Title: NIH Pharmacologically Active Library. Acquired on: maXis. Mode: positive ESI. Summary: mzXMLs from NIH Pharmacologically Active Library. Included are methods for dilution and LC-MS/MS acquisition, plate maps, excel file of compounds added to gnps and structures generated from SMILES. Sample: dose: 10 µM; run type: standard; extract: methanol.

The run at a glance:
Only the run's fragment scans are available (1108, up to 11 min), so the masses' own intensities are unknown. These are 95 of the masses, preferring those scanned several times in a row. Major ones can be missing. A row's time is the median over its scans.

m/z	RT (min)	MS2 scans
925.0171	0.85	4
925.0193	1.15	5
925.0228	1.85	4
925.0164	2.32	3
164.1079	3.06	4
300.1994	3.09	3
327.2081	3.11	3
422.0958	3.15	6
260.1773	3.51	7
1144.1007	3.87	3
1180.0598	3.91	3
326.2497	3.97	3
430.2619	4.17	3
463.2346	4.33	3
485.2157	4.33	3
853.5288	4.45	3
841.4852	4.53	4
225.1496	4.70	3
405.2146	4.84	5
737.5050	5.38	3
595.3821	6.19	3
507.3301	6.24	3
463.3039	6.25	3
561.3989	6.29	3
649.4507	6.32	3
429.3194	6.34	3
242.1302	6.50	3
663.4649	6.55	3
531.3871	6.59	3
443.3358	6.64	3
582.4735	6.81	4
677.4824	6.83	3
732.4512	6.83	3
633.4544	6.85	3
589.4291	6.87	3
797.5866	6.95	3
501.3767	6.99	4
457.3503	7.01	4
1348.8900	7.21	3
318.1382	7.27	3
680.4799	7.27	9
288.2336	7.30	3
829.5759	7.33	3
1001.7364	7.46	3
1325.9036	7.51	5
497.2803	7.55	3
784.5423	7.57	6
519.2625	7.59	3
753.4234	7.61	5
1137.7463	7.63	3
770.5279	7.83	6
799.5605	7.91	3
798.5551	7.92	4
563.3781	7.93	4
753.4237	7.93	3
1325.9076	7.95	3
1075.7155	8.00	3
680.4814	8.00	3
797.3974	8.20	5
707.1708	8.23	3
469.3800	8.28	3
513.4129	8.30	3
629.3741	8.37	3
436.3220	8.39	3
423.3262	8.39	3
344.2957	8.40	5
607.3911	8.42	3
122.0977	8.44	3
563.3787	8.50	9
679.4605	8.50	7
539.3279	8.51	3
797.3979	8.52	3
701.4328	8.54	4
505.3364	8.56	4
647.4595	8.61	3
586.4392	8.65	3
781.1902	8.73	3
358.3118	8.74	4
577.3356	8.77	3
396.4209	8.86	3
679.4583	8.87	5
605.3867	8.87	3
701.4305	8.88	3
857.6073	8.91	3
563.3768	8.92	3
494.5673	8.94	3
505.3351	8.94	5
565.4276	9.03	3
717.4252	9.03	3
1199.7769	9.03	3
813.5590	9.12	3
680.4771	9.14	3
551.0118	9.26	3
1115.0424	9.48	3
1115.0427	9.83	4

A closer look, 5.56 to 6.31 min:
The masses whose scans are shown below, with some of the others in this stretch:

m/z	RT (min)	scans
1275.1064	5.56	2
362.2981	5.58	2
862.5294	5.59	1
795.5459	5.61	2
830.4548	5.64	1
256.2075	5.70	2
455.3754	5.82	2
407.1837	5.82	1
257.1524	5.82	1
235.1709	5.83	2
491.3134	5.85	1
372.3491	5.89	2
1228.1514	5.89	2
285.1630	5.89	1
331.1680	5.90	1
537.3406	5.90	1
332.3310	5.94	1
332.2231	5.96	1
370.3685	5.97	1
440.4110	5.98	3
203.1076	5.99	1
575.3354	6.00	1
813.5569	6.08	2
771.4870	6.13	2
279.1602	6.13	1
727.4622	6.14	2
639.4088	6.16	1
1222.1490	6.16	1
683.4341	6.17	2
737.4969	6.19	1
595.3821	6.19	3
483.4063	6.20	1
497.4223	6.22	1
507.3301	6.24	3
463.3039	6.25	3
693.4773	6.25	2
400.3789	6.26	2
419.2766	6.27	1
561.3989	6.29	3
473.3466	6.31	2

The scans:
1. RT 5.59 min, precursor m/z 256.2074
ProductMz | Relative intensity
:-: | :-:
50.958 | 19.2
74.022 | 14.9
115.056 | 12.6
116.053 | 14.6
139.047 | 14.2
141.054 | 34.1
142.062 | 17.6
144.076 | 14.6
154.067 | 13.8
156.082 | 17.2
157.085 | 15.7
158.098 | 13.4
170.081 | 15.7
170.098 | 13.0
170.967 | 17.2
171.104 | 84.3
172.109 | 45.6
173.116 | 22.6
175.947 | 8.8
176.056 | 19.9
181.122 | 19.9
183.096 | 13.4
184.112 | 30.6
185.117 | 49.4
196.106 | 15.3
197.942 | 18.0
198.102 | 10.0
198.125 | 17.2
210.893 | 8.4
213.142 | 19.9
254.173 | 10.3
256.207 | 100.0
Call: Tentative composition C18H26N+. Much of the strong signal is not assigned to this ion.

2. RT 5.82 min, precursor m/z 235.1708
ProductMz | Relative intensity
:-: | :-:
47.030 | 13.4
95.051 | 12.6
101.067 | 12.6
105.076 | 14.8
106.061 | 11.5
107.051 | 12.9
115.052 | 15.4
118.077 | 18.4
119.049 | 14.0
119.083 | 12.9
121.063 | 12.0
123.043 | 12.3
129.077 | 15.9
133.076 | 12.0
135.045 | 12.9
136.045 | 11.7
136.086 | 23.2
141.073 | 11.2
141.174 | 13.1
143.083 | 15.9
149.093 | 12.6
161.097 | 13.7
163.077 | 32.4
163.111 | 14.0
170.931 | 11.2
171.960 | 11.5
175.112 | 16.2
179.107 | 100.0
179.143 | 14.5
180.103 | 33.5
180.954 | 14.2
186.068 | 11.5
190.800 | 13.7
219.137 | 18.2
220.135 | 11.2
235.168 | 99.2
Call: Tentatively Petasol, C=C(C)C1CC2(C)C(=CC1=O)CCC(O)C2C (C15H22O2, [M+H]+).

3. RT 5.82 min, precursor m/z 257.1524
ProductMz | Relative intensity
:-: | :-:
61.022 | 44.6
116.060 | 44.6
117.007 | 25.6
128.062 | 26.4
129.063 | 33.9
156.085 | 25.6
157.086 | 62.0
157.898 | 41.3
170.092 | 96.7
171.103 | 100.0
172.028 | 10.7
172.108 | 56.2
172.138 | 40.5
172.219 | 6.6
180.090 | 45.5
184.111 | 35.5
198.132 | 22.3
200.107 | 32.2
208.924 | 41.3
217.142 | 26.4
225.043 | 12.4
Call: Comes out with scan 2, and together they fit one molecule, C15H22O2, as [M+H]+ there and [M+Na]+ here. So this ion is probably C15H22NaO2+.

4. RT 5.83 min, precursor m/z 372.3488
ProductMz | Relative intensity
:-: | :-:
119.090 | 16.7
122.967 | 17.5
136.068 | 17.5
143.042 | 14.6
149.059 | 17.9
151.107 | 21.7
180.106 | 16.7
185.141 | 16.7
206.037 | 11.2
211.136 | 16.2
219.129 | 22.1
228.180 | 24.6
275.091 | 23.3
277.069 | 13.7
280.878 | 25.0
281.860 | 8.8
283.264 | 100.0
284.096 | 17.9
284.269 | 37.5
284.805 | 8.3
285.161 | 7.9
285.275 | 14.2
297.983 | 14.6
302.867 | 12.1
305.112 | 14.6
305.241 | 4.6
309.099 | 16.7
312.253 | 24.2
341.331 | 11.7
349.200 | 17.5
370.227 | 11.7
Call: Tentative composition C22H46NO3+. Much of the strong signal is not assigned to this ion.

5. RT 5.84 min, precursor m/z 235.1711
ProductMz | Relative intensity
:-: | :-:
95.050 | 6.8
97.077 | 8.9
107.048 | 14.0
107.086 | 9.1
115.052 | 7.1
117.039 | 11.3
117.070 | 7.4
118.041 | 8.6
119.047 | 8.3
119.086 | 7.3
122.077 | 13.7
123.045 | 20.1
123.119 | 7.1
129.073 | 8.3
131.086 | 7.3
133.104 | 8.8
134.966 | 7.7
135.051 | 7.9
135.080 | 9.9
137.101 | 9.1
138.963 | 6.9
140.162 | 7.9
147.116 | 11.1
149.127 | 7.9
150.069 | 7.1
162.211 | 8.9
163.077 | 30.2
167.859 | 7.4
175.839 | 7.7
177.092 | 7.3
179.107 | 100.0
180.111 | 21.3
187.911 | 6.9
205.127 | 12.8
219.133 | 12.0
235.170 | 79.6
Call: Likely formula C15H22O2 ([M+H]+, ion C15H23O2+). (p = 0.73).
Peak formulas, by exact mass: 235.170 C15H23O2+ precursor; 179.107 C11H15O2+ loss of C4H8; 177.092 C11H13O2+ loss of C4H10; 163.077 C10H11O2+ loss of C5H12; 147.116 C11H15+ loss of C4H8O2; 135.080 C9H11O+ loss of C6H12O; 131.086 C10H11+ loss of C5H12O2; 123.045 C7H7O2+ loss of C8H16; 119.086 C9H11+ loss of C6H12O2; 119.047 C8H7O+ loss of C7H16O; 117.070 C9H9+ loss of C6H14O2; 107.086 C8H11+ loss of C7H12O2; 107.048 C7H7O+ loss of C8H16O; 95.050 C6H7O+ loss of C9H16O

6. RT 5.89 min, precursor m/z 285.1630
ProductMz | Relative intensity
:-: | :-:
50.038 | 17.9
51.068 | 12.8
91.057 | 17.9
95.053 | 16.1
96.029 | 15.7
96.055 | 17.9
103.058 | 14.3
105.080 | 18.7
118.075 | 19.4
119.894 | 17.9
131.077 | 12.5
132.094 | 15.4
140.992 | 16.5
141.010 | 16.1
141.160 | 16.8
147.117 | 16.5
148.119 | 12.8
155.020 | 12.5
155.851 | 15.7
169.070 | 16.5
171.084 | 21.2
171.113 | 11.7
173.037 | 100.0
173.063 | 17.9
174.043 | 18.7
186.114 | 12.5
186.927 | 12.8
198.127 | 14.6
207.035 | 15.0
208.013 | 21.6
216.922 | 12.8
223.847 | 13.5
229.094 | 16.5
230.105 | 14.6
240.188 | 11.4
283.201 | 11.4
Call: The ion is C15H26O3P+. This scan alone may not settle the call. Much of the strong signal is not assigned to this ion.

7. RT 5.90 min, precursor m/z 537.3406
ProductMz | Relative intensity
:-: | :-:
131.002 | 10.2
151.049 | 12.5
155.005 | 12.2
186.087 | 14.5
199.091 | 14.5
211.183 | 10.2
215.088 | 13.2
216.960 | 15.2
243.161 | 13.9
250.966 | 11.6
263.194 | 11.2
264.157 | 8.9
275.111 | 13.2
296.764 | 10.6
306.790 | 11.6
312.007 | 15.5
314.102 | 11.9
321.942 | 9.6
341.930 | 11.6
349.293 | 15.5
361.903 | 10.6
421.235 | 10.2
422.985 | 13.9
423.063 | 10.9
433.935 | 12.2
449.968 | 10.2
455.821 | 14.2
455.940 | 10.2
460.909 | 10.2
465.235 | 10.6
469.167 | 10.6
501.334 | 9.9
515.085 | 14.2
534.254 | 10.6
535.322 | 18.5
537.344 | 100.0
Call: Tentative composition C28H50NaO8+. This scan alone may not settle the call. Much of the strong signal is not assigned to this ion.

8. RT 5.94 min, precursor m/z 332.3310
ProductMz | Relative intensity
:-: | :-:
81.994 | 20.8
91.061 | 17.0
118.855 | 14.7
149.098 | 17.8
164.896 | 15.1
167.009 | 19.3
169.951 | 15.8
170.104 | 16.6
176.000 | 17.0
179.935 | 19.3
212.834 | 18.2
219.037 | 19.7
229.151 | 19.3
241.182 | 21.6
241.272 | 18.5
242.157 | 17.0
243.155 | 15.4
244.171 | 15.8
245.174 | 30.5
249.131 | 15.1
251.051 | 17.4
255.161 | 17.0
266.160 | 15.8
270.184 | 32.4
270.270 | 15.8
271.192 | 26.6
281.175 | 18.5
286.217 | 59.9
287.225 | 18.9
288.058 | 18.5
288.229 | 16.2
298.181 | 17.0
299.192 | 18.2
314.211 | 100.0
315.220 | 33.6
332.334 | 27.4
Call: Tentative composition C23H42N+. This scan alone may not settle the call. Much of the strong signal is not assigned to this ion.

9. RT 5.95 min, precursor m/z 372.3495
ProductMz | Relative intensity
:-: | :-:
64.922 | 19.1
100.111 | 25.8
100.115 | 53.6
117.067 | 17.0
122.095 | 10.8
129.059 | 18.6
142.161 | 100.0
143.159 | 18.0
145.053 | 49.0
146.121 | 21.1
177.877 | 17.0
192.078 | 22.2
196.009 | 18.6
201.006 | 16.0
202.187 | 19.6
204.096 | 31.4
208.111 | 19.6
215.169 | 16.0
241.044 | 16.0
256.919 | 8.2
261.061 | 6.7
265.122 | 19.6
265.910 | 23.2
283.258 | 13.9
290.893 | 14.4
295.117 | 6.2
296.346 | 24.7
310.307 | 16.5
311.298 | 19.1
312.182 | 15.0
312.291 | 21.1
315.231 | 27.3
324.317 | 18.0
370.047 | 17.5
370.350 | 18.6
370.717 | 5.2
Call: Tentative composition C22H46NO3+. This scan alone may not settle the call. Much of the strong signal is not assigned to this ion.

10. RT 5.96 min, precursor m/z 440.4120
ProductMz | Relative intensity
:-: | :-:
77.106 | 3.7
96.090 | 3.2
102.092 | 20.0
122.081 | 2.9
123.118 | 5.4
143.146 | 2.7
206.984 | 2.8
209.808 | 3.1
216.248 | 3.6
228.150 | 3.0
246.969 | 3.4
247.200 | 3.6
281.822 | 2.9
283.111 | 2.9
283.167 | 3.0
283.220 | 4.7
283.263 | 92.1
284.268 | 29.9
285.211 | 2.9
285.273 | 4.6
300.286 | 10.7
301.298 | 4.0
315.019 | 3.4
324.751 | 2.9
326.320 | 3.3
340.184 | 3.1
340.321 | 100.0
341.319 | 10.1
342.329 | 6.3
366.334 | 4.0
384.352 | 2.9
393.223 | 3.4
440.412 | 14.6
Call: Likely formula C27H53NO3 ([M+H]+, ion C27H54NO3+). (p = 0.95). Likely class: Fatty Acyls.
Structure candidates for C27H53NO3 [M+H]+, most likely first: CCCCCCCCCCCCCCCC(=O)OCCN1C(C)(C)CC(O)CC1(C)C (in silico) (0.21); not listed (0.79)
Peak formulas, by exact mass: 440.412 C27H54NO3+ precursor; 341.319 C25H41+; 340.321 C21H42NO2+ loss of C6H12O; 300.286 C18H38NO2+ loss of C9H16O; 283.263 C18H35O2+ loss of C9H19NO; 123.118 C9H15+; 102.092 C5H12NO+

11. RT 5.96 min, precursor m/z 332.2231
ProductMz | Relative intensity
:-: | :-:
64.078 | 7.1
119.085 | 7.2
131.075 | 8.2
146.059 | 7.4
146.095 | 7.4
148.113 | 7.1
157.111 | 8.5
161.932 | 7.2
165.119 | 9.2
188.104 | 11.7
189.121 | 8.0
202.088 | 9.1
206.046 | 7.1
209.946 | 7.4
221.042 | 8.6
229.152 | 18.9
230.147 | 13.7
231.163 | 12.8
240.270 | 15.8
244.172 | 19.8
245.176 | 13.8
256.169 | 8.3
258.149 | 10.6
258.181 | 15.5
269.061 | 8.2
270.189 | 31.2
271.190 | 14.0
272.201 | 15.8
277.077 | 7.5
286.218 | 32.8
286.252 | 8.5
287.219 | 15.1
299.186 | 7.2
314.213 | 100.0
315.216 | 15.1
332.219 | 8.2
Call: Tentative composition C20H30NO3+. (p = 0.82).
Peak formulas, by exact mass: 332.219 C20H30NO3+ precursor; 314.213 C20H28NO2+ loss of H2O; 286.218 C19H28NO+ loss of CH2O2; 272.201 C18H26NO+ loss of C2H4O2; 258.181 C17H24NO+ loss of C3H6O2; 258.149 C16H20NO2+ loss of C4H10O; 256.169 C17H22NO+ loss of C3H8O2; 202.088 C12H12NO2+ loss of C8H18O; 188.104 C12H14NO+ loss of C8H16O2; 148.113 C10H14N+ loss of C10H16O3; 146.095 C10H12N+ loss of C10H18O3; 146.059 C9H8NO+ loss of C11H22O2; 119.085 C9H11+

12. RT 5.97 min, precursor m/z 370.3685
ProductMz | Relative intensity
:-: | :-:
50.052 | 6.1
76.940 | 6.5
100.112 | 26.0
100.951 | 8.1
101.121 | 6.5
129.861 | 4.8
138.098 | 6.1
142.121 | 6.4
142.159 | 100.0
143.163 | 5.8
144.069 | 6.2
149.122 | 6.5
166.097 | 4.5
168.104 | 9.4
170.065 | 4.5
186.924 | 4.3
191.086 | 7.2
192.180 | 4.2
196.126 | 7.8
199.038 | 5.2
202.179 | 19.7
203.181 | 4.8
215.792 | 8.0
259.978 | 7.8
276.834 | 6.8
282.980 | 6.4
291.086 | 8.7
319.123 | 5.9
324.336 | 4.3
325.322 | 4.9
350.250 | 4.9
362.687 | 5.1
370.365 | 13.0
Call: Tentative composition C23H48NO2+. (p = 0.81).
Peak formulas, by exact mass: 370.365 C23H48NO2+ precursor; 202.179 C11H24NO2+ loss of C12H24; 142.159 C9H20N+; 142.121 C8H16NO+; 100.112 C6H14N+

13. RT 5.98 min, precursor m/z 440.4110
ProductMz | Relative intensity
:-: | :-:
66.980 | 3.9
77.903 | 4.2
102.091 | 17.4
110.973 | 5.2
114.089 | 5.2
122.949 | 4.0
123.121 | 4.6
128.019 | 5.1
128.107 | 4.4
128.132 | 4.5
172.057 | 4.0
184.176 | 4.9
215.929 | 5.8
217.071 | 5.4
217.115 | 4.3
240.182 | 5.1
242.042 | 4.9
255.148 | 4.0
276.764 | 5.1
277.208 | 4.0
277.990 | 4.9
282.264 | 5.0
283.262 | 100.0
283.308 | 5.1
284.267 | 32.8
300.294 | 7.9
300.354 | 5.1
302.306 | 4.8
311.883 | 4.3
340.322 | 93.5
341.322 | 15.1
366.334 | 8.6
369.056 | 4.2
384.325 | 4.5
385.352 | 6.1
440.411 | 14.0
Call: Likely formula C27H53NO3 ([M+H]+, ion C27H54NO3+). (p = 0.91). Likely class: Fatty Acyls.
Structure candidates for C27H53NO3 [M+H]+, most likely first: CCCCCCCCCCCCCCCC(=O)OCCN1C(C)(C)CC(O)CC1(C)C (in silico) (0.21); not listed (0.79)
Peak formulas, by exact mass: 440.411 C27H54NO3+ precursor; 366.334 C23H44NO2+ loss of C4H10O; 340.322 C21H42NO2+ loss of C6H12O; 302.306 C18H40NO2+ loss of C9H14O; 283.262 C18H35O2+ loss of C9H19NO; 128.107 C7H14NO+; 102.091 C5H12NO+

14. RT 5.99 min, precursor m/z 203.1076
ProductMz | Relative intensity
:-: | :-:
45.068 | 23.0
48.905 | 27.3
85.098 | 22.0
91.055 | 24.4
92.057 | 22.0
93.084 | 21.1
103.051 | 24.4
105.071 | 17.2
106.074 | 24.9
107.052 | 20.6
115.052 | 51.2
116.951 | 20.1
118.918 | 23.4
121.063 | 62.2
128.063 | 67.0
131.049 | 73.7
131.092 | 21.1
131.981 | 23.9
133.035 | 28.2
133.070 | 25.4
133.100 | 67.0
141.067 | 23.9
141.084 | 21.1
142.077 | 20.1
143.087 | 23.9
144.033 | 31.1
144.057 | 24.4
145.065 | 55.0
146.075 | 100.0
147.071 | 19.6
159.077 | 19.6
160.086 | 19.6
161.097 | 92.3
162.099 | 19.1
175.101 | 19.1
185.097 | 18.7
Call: Tentative composition C13H15O2+. (p = 0.85).
Structure candidates for C13H14O2 [M+H]+, most likely first: octadecanoyl-[ACP], C=C(C)C1Cc2cc(C(C)=O)ccc2O1 (0.10); CC12CC(=O)CC(C1)c1ccccc1O2 (0.03); CC(=O)c1ccc2c(c1)C=CC(C)(C)O2 (0.03); not listed (0.84)
Peak formulas, by exact mass: 185.097 C13H13O+ loss of H2O; 161.097 C11H13O+ loss of C2H2O; 145.065 C10H9O+ loss of C3H6O; 143.087 C11H11+ loss of C2H4O2; 133.100 C10H13+ loss of C3H2O2; 131.049 C9H7O+ loss of C4H8O; 121.063 C8H9O+ loss of C5H6O; 115.052 C9H7+ loss of C4H8O2; 105.071 C8H9+ loss of C5H6O2; 91.055 C7H7+ loss of C6H8O2; 45.068 C3H9+ loss of C10H6O2

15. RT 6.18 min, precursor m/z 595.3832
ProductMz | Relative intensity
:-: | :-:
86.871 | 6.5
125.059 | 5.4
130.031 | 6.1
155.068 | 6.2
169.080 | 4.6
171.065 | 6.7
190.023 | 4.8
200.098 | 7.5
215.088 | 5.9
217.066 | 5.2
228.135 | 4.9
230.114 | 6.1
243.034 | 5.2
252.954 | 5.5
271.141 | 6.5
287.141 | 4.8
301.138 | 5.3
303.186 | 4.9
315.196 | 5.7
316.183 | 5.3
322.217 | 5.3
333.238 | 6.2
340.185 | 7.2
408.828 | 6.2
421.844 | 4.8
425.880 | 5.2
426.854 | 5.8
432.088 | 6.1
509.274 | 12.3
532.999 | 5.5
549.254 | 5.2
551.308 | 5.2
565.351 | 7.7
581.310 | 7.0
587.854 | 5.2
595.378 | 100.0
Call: Tentative composition C33H55O9+. This scan alone may not settle the call.

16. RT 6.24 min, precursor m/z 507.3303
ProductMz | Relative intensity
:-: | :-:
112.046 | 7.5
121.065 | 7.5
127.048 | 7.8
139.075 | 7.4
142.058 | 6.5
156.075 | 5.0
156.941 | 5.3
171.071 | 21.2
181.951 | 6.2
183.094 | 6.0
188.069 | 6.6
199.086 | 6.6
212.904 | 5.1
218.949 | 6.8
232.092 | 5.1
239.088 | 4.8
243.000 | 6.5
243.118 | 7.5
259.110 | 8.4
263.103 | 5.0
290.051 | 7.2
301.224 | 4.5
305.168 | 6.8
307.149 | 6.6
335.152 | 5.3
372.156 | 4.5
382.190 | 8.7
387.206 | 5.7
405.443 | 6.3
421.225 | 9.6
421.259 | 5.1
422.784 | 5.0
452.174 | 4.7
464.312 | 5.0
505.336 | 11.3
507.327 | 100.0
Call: Tentative composition C29H47O7+. This scan alone may not settle the call.

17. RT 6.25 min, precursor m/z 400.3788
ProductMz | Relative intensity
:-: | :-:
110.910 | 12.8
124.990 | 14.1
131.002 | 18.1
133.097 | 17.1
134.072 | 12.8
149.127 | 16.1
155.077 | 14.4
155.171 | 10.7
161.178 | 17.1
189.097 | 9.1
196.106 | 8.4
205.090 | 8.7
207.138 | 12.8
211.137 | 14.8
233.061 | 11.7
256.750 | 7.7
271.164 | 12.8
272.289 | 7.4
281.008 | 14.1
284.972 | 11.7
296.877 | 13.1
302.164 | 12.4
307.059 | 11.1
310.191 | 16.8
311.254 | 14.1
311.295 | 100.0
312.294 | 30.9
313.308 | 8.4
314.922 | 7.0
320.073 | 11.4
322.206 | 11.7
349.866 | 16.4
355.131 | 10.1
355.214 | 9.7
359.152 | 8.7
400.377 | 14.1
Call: Tentative composition C24H50NO3+. Much of the strong signal is not assigned to this ion.

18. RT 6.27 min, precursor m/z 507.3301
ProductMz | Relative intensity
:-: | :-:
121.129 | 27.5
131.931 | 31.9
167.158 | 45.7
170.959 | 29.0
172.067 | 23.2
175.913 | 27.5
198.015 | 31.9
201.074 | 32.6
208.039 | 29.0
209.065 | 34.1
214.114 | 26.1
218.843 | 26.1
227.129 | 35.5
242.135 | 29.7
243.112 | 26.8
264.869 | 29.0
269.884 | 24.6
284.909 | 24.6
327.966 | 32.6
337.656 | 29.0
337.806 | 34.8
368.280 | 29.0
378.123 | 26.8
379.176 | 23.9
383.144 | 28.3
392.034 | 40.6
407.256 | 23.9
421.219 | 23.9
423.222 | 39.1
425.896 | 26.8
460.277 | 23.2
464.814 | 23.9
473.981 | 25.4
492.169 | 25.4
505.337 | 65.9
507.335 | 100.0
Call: Tentative composition C29H47O7+. This scan alone may not settle the call. Much of the strong signal is not assigned to this ion.

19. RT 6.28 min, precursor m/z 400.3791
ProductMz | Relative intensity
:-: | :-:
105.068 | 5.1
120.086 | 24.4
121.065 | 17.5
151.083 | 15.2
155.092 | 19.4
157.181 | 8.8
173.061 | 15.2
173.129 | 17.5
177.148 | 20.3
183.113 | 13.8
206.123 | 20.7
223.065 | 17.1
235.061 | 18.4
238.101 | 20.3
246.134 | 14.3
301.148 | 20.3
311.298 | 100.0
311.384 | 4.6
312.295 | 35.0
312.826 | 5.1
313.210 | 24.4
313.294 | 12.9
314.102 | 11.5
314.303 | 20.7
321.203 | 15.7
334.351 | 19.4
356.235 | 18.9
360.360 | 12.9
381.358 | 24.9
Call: Tentative composition C24H50NO3+. Much of the strong signal is not assigned to this ion.

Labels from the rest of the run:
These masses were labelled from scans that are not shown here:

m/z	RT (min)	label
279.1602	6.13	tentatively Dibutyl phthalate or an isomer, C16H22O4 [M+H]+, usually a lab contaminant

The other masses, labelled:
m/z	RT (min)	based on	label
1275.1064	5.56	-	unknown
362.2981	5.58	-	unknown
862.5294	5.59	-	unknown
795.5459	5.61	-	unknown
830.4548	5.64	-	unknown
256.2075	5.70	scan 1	tentatively C18H26N+ (the spectrum may be mixed)
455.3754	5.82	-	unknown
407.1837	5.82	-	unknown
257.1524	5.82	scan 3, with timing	probably [M+Na]+ of the molecule that gives 235.1709 (tentatively Petasol)
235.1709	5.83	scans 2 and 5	tentatively Petasol, C15H22O2 [M+H]+
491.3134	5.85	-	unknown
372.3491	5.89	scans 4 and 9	tentatively C22H46NO3+ (the spectrum may be mixed)
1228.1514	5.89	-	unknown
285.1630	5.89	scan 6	probably C15H26O3P+ (the spectrum may be mixed)
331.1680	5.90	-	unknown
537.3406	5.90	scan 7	tentatively C28H50NaO8+ (the spectrum may be mixed)
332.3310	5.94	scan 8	tentatively C23H42N+ (the spectrum may be mixed)
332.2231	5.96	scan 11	tentatively C20H30NO3+
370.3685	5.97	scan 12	tentatively C23H48NO2+
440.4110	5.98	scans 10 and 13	probably C27H53NO3 [M+H]+
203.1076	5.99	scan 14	tentatively C13H15O2+
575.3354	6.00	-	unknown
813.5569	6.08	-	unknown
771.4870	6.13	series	probably a PEG-type polymer or detergent, one of a series with steps of C2H4O
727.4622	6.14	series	probably a PEG-type polymer or detergent, one of a series with steps of C2H4O
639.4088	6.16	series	probably a PEG-type polymer or detergent, one of a series with steps of C2H4O
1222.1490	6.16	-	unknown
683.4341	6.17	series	probably a PEG-type polymer or detergent, one of a series with steps of C2H4O
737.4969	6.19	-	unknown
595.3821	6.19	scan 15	tentatively C33H55O9+, in a PEG-type series, so probably a contaminant
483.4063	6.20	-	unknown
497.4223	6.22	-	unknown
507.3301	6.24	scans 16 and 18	tentatively C29H47O7+, in a PEG-type series, so probably a contaminant
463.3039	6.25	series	probably a PEG-type polymer or detergent, one of a series with steps of C2H4O
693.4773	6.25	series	probably a PEG-type polymer or detergent, one of a series with steps of C2H4O
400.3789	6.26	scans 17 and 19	tentatively C24H50NO3+ (the spectrum may be mixed)
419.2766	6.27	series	probably a PEG-type polymer or detergent, one of a series with steps of C2H4O
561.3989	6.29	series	probably a PEG-type polymer or detergent, one of a series with steps of C2H4O
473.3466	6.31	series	probably a PEG-type polymer or detergent, one of a series with steps of C2H4O

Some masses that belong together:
- At 5.83 min, 2 masses probably come from one molecule, tentatively Petasol (C15H22O2): 235.1709 [M+H]+ and 257.1524 [M+Na]+.